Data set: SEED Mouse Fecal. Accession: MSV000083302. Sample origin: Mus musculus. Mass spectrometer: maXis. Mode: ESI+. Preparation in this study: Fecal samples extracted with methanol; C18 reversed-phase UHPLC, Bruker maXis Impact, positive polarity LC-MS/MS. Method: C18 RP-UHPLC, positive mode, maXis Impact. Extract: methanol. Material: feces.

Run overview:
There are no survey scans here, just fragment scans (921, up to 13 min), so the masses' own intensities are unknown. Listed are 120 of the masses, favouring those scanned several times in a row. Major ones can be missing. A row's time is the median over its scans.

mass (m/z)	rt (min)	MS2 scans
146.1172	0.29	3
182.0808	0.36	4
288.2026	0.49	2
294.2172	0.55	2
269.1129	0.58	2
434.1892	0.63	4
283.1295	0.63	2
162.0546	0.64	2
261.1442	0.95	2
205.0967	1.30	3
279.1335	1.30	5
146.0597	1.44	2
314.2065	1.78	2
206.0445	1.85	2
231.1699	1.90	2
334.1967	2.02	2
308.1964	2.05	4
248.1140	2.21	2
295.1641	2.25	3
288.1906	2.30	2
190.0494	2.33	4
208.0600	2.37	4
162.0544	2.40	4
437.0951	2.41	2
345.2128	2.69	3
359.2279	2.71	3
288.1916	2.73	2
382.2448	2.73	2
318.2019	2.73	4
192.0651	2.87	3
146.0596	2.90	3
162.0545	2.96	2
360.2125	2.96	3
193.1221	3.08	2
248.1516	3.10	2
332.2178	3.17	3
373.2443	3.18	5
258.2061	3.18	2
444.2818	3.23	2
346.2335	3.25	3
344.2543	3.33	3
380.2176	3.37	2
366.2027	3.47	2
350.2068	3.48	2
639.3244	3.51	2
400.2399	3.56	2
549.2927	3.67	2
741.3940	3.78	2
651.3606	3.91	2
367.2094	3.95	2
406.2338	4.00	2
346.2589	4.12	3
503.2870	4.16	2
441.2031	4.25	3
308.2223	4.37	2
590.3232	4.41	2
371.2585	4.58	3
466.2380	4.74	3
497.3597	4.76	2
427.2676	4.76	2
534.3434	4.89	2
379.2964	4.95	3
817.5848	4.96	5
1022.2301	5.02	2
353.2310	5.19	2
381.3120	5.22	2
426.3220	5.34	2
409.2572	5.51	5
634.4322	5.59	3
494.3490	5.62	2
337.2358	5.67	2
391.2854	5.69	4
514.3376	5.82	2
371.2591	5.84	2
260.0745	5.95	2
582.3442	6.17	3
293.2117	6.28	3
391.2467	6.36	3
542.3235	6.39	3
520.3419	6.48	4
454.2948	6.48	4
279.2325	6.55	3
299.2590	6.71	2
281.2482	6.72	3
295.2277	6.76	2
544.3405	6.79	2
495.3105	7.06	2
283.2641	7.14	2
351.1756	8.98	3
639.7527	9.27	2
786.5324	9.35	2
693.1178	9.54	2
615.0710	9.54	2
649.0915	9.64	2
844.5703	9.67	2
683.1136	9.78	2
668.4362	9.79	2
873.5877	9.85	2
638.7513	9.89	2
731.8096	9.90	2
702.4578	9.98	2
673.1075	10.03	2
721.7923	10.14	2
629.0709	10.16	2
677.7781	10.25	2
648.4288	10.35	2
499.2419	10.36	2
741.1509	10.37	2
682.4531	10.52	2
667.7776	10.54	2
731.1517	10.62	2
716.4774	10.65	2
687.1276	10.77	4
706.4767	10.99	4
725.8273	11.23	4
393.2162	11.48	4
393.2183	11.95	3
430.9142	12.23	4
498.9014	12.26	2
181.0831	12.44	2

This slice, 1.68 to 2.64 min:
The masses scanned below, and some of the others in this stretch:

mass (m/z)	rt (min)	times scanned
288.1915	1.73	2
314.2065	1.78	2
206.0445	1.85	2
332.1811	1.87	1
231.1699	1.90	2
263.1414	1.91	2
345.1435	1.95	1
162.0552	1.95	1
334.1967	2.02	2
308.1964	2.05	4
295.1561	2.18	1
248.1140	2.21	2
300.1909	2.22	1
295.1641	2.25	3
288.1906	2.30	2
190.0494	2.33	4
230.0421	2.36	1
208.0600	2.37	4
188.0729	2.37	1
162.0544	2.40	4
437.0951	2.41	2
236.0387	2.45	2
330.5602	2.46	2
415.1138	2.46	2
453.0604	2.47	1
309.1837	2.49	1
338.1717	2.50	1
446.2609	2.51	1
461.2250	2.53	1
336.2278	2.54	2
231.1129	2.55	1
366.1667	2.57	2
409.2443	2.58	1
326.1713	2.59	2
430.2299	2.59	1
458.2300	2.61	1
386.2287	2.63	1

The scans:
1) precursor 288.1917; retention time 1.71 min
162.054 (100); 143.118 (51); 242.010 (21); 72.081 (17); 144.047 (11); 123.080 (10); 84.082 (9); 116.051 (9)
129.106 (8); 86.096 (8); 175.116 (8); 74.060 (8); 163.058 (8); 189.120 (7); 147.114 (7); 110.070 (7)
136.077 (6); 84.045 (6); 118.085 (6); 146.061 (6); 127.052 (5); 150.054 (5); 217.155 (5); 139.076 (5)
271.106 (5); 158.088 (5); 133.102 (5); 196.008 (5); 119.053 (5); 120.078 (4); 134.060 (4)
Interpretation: Low-mass fragments fit 86.096 C5H12N+, 84.082 C5H10N+, 84.045 C4H6NO+, 74.060 C3H8NO+, 72.081 C4H10N+.

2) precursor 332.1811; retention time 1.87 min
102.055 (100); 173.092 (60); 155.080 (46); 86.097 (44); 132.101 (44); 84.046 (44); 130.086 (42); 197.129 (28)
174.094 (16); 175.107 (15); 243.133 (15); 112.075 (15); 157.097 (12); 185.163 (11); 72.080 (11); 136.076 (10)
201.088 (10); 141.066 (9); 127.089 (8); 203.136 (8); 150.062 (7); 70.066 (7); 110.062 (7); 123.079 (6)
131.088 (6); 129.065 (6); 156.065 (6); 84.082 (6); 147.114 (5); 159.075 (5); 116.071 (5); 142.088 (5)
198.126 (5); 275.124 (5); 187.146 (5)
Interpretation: Likely formula C14H25N3O6 ([M+H]+, ion C14H26N3O6+).
Fragment ions: 70.066 C4H8N+; 72.080 C4H10N+; 84.082 C5H10N+; 86.097 C5H12N+; 102.055 C4H8NO2+; 112.075 C6H10NO+; 116.071 C5H10NO2+; 129.065 C5H9N2O2+; 130.086 C6H12NO2+; 136.076 C8H10NO+; 141.066 C6H9N2O2+; 147.114 C6H15N2O2+; 156.065 C7H10NO3+; 157.097 C7H13N2O2+; 173.092 C7H13N2O3+; 175.107 C7H15N2O3+; 197.129 C10H17N2O2+; 201.088 C8H13N2O4+; 243.133 C11H19N2O4+ (C3H7NO2 lost); 275.124 C11H19N2O6+ (C3H7N lost)

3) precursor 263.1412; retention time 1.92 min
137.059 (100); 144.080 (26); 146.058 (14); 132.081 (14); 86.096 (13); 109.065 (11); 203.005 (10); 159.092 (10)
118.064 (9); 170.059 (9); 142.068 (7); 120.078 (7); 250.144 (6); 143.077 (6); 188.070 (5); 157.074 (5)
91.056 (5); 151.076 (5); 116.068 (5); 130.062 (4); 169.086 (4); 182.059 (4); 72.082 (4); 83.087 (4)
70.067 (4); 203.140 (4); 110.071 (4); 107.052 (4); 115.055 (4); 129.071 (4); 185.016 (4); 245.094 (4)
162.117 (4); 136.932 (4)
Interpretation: Best ion formula, uncertain: C14H19N2O3+. This spectrum alone may not be enough to confirm it.
Fragment ions: 72.082 C4H10N+; 83.087 C6H11+; 86.096 C5H12N+; 109.065 C7H9O+; 132.081 C9H10N+; 137.059 C8H9O2+; 151.076 C9H11O2+; 159.092 C10H11N2+; 169.086 C9H13O3+ (C5H6N2 lost); 170.059 C11H8NO+; 188.070 C11H10NO2+ (C3H9NO lost)
Structure candidates for C14H18N2O3 [M+H]+, most likely first: Prolylyphenylalanine, O=C(O)C(Cc1ccccc1)NC(=O)C1CCCN1: 48%; other: 52%

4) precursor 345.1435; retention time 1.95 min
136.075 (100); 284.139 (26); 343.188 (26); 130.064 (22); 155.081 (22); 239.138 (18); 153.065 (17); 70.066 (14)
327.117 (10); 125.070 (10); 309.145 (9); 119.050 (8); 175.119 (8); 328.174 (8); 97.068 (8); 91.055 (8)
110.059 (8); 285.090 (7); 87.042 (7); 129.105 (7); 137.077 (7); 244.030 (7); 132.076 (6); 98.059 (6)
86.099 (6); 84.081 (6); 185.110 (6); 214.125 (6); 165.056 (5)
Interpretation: [M+H]+ of C18H20N2O5; a weak lead is Tyr-Tyr, NC(Cc1ccc(O)cc1)C(=O)NC(Cc1ccc(O)cc1)C(=O)O or something close to it. This scan alone may not settle the call.
Fragment ions: 84.081 C5H10N+; 91.055 C7H7+; 98.059 C5H8NO+; 110.059 C6H8NO+; 119.050 C8H7O+; 125.070 C6H9N2O+; 130.064 C9H8N+; 136.075 C8H10NO+; 153.065 C7H9N2O2+; 155.081 C7H11N2O2+

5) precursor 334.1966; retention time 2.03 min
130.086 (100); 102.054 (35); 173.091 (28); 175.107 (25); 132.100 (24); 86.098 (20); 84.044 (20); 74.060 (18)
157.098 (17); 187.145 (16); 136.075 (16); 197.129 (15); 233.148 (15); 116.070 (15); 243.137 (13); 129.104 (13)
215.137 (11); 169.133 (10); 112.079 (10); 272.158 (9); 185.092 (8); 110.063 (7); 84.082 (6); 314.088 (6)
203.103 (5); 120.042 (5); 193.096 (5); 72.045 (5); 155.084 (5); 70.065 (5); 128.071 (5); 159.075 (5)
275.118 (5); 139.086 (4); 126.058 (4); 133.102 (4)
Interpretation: Low-mass fragments fit 116.070 C5H10NO2+, 102.054 C4H8NO2+, 86.098 C5H12N+, 84.044 C4H6NO+, 74.060 C3H8NO+, 72.045 C3H6NO+. Possible markers: 86.098 (leucine or isoleucine immonium), 84.044 (glutamate or glutamine fragment).

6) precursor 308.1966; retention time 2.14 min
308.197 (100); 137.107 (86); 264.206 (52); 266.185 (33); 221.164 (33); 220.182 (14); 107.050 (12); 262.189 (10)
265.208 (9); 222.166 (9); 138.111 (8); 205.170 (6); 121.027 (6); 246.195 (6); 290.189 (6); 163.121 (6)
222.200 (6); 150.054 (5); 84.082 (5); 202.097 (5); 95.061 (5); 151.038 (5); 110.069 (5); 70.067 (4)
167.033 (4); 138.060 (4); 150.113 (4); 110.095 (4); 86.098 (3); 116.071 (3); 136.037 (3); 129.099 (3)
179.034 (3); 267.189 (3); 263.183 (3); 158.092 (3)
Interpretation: Likely formula C16H25N3O3 ([M+H]+, ion C16H26N3O3+). This scan alone may not settle the call.
Fragment ions: 84.082 C5H10N+; 86.098 C5H12N+; 95.061 C5H7N2+; 107.050 C7H7O+; 137.107 C8H13N2+; 150.054 C8H8NO2+; 150.113 C6H16NO3+; 205.170 C13H21N2+; 221.164 C13H21N2O+ (C3H5NO2 lost); 246.195 C15H24N3+ (CH2O3 lost); 264.206 C15H26N3O+ (CO2 lost); 266.185 C14H24N3O2+ (C2H2O lost); 308.197 precursor

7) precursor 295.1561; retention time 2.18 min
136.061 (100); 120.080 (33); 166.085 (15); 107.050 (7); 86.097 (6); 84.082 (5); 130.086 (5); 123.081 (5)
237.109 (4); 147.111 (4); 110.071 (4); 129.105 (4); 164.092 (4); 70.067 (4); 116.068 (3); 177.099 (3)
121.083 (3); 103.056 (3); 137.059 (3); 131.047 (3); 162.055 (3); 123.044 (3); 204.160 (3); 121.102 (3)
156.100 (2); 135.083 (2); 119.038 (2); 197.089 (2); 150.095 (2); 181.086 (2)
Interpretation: Low-mass fragments fit 107.050 C7H7O+, 86.097 C5H12N+.

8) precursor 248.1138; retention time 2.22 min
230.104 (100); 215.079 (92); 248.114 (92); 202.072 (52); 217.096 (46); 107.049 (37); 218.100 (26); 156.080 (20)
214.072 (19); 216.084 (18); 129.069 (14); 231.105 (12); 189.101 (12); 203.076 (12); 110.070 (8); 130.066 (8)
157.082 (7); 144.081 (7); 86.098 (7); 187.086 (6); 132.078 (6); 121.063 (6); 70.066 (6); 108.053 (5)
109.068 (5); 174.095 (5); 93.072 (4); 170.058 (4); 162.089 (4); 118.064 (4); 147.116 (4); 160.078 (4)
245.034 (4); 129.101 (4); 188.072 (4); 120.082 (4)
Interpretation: Likely formula C11H13N5O2 ([M+H]+, ion C11H14N5O2+).
Fragment ions: 107.049 C7H7O+; 110.070 C5H8N3+; 130.066 C9H8N+; 202.072 C9H8N5O+ (C2H6O lost); 214.072 C10H8N5O+; 215.079 C10H9N5O+•; 217.096 C10H11N5O+•; 230.104 C11H12N5O+ (H2O lost); 248.114 precursor
Structure candidates for C11H13N5O2 [M+H]+, most likely first: CC(CO)c1cn2c3nc[nH]c3c(=O)n(C)c2n1 (in silico): 14%; other: 86%

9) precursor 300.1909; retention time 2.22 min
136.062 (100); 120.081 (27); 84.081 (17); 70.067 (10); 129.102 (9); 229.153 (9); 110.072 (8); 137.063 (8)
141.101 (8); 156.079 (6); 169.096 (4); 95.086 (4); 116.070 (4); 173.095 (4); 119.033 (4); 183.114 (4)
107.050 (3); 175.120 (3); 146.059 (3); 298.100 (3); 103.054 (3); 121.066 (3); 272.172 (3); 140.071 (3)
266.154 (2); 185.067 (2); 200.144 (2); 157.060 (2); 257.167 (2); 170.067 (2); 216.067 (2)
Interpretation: Best ion formula, uncertain: C14H26N3O4+.
Fragment ions: 84.081 C5H10N+; 110.072 C5H8N3+; 120.081 C8H10N+; 129.102 C6H13N2O+; 136.062 C4H10NO4+; 141.101 C7H13N2O+; 229.153 C11H21N2O3+ (C3H5NO lost)
Structure candidates for C14H25N3O4 [M+H]+, most likely first: Ala-Pro-Ile, CCC(C)C(NC(=O)C1CCCN1C(=O)C(C)N)C(=O)O: 7%; Ala-Pro-Leu, CC(C)CC(NC(=O)C1CCCN1C(=O)C(C)N)C(=O)O: 4%; other: 89%

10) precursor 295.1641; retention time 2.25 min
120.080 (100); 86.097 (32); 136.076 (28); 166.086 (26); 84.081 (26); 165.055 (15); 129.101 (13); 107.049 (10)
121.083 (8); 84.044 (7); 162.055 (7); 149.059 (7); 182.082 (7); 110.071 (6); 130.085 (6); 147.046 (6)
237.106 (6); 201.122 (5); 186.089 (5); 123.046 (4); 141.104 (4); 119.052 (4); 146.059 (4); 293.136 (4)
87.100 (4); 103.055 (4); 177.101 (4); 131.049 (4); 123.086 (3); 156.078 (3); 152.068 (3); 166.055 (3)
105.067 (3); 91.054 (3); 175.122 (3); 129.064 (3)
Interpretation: [M+H]+ of C15H22N2O4; a weak lead is H-Leu-Tyr-OH, CC(C)CC(N)C(=O)NC(Cc1ccc(O)cc1)C(=O)O or something close to it. Class: Carboxylic acids and derivatives.
Fragment ions: 84.044 C4H6NO+; 84.081 C5H10N+; 86.097 C5H12N+; 103.055 C8H7+; 107.049 C7H7O+; 120.080 C8H10N+; 129.101 C6H13N2O+; 136.076 C8H10NO+; 146.059 C9H8NO+; 149.059 C9H9O2+; 162.055 C9H8NO2+; 165.055 C9H9O3+; 166.086 C9H12NO2+; 182.082 C9H12NO3+
Structure candidates for C15H22N2O4 [M+H]+, most likely first: H-Leu-Tyr-OH, CC(C)CC(N)C(=O)NC(Cc1ccc(O)cc1)C(=O)O: 8%; 2-(6-aminohexanoylamino)-3-(4-hydroxyphenyl)propanoic acid, NCCCCCC(=O)NC(Cc1ccc(O)cc1)C(=O)O: 3%; other: 89%

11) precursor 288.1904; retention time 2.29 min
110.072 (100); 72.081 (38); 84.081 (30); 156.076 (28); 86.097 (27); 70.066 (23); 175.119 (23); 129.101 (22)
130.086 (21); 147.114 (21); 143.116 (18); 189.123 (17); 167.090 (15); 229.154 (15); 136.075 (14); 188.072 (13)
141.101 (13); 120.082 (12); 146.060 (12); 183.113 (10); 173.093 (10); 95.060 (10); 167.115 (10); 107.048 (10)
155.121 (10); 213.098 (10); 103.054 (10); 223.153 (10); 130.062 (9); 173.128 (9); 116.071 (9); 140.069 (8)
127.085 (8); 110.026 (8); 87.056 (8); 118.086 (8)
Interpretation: Low-mass fragments fit 118.086 C5H12NO2+, 95.060 C5H7N2+, 87.056 C3H7N2O+, 86.097 C5H12N+, 84.081 C5H10N+, 72.081 C4H10N+, 70.066 C4H8N+. Possible markers: 86.097 (leucine or isoleucine immonium), 84.081 (lysine or pipecolate immonium), 70.066 (proline immonium).

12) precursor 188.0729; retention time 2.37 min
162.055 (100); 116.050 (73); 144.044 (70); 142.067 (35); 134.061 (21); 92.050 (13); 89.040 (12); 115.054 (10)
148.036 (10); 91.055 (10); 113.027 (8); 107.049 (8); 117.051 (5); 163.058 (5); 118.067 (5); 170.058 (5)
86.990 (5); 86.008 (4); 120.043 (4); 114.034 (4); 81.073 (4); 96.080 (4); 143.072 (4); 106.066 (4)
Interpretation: Best ion formula, uncertain: C8H14NO2S+. This spectrum alone may not be enough to confirm it. Some main peaks are unassigned, so the spectrum may be mixed.

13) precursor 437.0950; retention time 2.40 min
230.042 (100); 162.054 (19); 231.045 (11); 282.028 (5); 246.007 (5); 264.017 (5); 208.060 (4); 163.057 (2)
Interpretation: Best ion formula, uncertain: C20H18N2NaO8+.
Fragment ions: 162.054 C9H8NO2+; 230.042 C10H9NNaO4+

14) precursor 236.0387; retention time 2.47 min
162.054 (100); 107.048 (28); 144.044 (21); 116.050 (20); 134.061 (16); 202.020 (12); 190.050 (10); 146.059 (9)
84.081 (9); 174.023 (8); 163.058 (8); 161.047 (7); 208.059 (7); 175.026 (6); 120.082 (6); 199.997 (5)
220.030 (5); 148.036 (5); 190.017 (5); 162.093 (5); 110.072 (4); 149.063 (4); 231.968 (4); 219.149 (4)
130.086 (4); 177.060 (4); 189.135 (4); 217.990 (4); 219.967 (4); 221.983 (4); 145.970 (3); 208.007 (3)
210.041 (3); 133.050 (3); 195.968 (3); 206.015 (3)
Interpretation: Formula candidates: C11H10NO3S+ 0.87. Top candidate: [M+H]+ of C11H9NO3S. If C11H10NO3S+: fragments: 190.050 C10H8NO3+, 162.054 C9H8NO2+, 146.059 C9H8NO+, 144.044 C9H6NO+, 134.061 C8H8NO+, 116.050 C8H6N+, 107.048 C7H7O+.

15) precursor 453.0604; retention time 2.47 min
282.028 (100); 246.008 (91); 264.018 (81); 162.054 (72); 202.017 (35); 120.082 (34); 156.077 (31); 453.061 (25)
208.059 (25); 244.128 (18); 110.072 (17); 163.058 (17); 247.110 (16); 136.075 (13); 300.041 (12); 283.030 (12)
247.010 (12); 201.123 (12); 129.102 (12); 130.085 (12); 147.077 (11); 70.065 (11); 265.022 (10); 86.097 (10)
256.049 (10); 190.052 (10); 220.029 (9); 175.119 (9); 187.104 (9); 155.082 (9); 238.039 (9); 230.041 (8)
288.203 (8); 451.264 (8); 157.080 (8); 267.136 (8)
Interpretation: Low-mass fragments fit 120.082 C8H10N+, 86.097 C5H12N+, 70.065 C4H8N+. Possible markers: 120.082 (phenylalanine immonium).

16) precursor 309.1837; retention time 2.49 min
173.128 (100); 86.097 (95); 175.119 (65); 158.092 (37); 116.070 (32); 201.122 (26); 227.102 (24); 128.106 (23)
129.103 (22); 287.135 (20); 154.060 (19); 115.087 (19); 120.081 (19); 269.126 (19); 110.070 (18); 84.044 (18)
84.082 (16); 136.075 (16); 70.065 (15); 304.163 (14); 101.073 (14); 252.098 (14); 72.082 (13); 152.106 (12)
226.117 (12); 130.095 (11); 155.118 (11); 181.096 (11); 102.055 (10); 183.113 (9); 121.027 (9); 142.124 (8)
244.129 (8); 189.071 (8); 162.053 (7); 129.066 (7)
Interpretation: Best ion formula, uncertain: C16H25N2O4+. This scan alone may not settle the call.
Fragment ions: 70.065 C4H8N+; 72.082 C4H10N+; 84.044 C4H6NO+; 86.097 C5H12N+; 102.055 C4H8NO2+; 115.087 C5H11N2O+; 116.070 C5H10NO2+; 120.081 C8H10N+; 128.106 C7H14NO+; 129.066 C5H9N2O2+; 129.103 C6H13N2O+; 136.075 C8H10NO+; 152.106 C9H14NO+; 155.118 C8H15N2O+; 173.128 C8H17N2O2+; 181.096 C9H13N2O2+; 183.113 C9H15N2O2+; 201.122 C9H17N2O3+; 227.102 C10H15N2O4+ (C6H10 lost)

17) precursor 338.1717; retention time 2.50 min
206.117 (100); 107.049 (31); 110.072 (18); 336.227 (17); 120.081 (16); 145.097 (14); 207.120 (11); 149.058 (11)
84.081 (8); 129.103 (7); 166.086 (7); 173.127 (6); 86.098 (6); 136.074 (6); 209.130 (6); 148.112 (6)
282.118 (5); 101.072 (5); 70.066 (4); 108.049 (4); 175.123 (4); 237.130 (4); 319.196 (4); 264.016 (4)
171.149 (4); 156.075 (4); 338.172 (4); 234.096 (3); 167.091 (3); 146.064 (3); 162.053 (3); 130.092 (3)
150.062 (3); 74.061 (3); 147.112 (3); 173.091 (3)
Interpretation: Likely formula C16H23N3O5 ([M+H]+, ion C16H24N3O5+).
Fragment ions: 70.066 C4H8N+; 84.081 C5H10N+; 86.098 C5H12N+; 101.072 C4H9N2O+; 107.049 C7H7O+; 110.072 C5H8N3+; 120.081 C8H10N+; 129.103 C6H13N2O+; 145.097 C6H13N2O2+; 148.112 C10H14N+; 149.058 C7H7N3O+•; 166.086 C9H12NO2+; 173.127 C8H17N2O2+; 175.123 C11H15N2+; 206.117 C12H16NO2+; 209.130 C11H17N2O2+; 338.172 precursor

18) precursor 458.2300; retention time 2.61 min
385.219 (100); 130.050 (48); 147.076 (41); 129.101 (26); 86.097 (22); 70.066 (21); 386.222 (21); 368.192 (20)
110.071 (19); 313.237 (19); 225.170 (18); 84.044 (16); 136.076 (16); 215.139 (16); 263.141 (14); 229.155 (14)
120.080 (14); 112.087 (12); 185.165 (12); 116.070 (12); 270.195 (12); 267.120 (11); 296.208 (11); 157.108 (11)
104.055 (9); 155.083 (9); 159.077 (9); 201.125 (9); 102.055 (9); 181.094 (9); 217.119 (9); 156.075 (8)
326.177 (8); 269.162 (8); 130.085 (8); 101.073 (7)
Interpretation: Low-mass fragments fit 130.050 C5H8NO3+, 116.070 C5H10NO2+, 112.087 C5H10N3+, 102.055 C4H8NO2+, 86.097 C5H12N+, 84.044 C4H6NO+, 70.066 C4H8N+. Possible markers: 86.097 (leucine or isoleucine immonium), 84.044 (glutamate or glutamine fragment), 70.066 (proline immonium).

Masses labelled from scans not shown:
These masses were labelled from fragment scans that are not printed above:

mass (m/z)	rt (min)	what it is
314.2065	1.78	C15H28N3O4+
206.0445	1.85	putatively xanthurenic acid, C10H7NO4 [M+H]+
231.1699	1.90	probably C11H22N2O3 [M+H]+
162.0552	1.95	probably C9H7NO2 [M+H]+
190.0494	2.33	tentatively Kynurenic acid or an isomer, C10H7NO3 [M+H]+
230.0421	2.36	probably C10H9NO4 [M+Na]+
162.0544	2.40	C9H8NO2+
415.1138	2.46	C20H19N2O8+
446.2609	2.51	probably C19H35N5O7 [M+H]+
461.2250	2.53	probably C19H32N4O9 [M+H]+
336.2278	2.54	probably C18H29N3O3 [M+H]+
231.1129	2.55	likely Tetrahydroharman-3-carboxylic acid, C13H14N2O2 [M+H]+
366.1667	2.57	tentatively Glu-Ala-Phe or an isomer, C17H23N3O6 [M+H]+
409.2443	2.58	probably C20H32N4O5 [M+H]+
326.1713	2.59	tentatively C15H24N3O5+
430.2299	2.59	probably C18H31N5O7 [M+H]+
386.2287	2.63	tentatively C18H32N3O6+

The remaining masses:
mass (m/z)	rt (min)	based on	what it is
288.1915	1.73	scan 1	unassigned
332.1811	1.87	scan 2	probably C14H25N3O6 [M+H]+
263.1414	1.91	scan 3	tentatively C14H19N2O3+
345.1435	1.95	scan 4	tentatively Tyr-Tyr or an isomer, C18H20N2O5 [M+H]+
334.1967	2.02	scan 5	unassigned
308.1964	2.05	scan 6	probably C16H25N3O3 [M+H]+
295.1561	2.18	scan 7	unassigned
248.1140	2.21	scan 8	probably C11H13N5O2 [M+H]+
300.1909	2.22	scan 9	tentatively C14H26N3O4+
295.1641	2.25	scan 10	tentatively H-Leu-Tyr-OH or an isomer, C15H22N2O4 [M+H]+
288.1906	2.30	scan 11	unassigned
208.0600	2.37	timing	probably [M+H]+ of the molecule that gives 230.0421 (C10H9NO4)
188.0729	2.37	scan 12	tentatively C8H14NO2S+ (the spectrum may be mixed)
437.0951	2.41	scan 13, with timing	probably [2M+Na]+ of the molecule that gives 230.0421 (C10H9NO4)
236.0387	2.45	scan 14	unassigned
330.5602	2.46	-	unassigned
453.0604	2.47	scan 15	unassigned
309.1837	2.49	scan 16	tentatively C16H25N2O4+
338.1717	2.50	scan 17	probably C16H23N3O5 [M+H]+
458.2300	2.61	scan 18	unassigned

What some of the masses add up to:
- At 2.36 min, 3 masses probably come from one molecule, C10H9NO4: 230.0421 [M+Na]+, 208.0600 [M+H]+ and 437.0951 [2M+Na]+.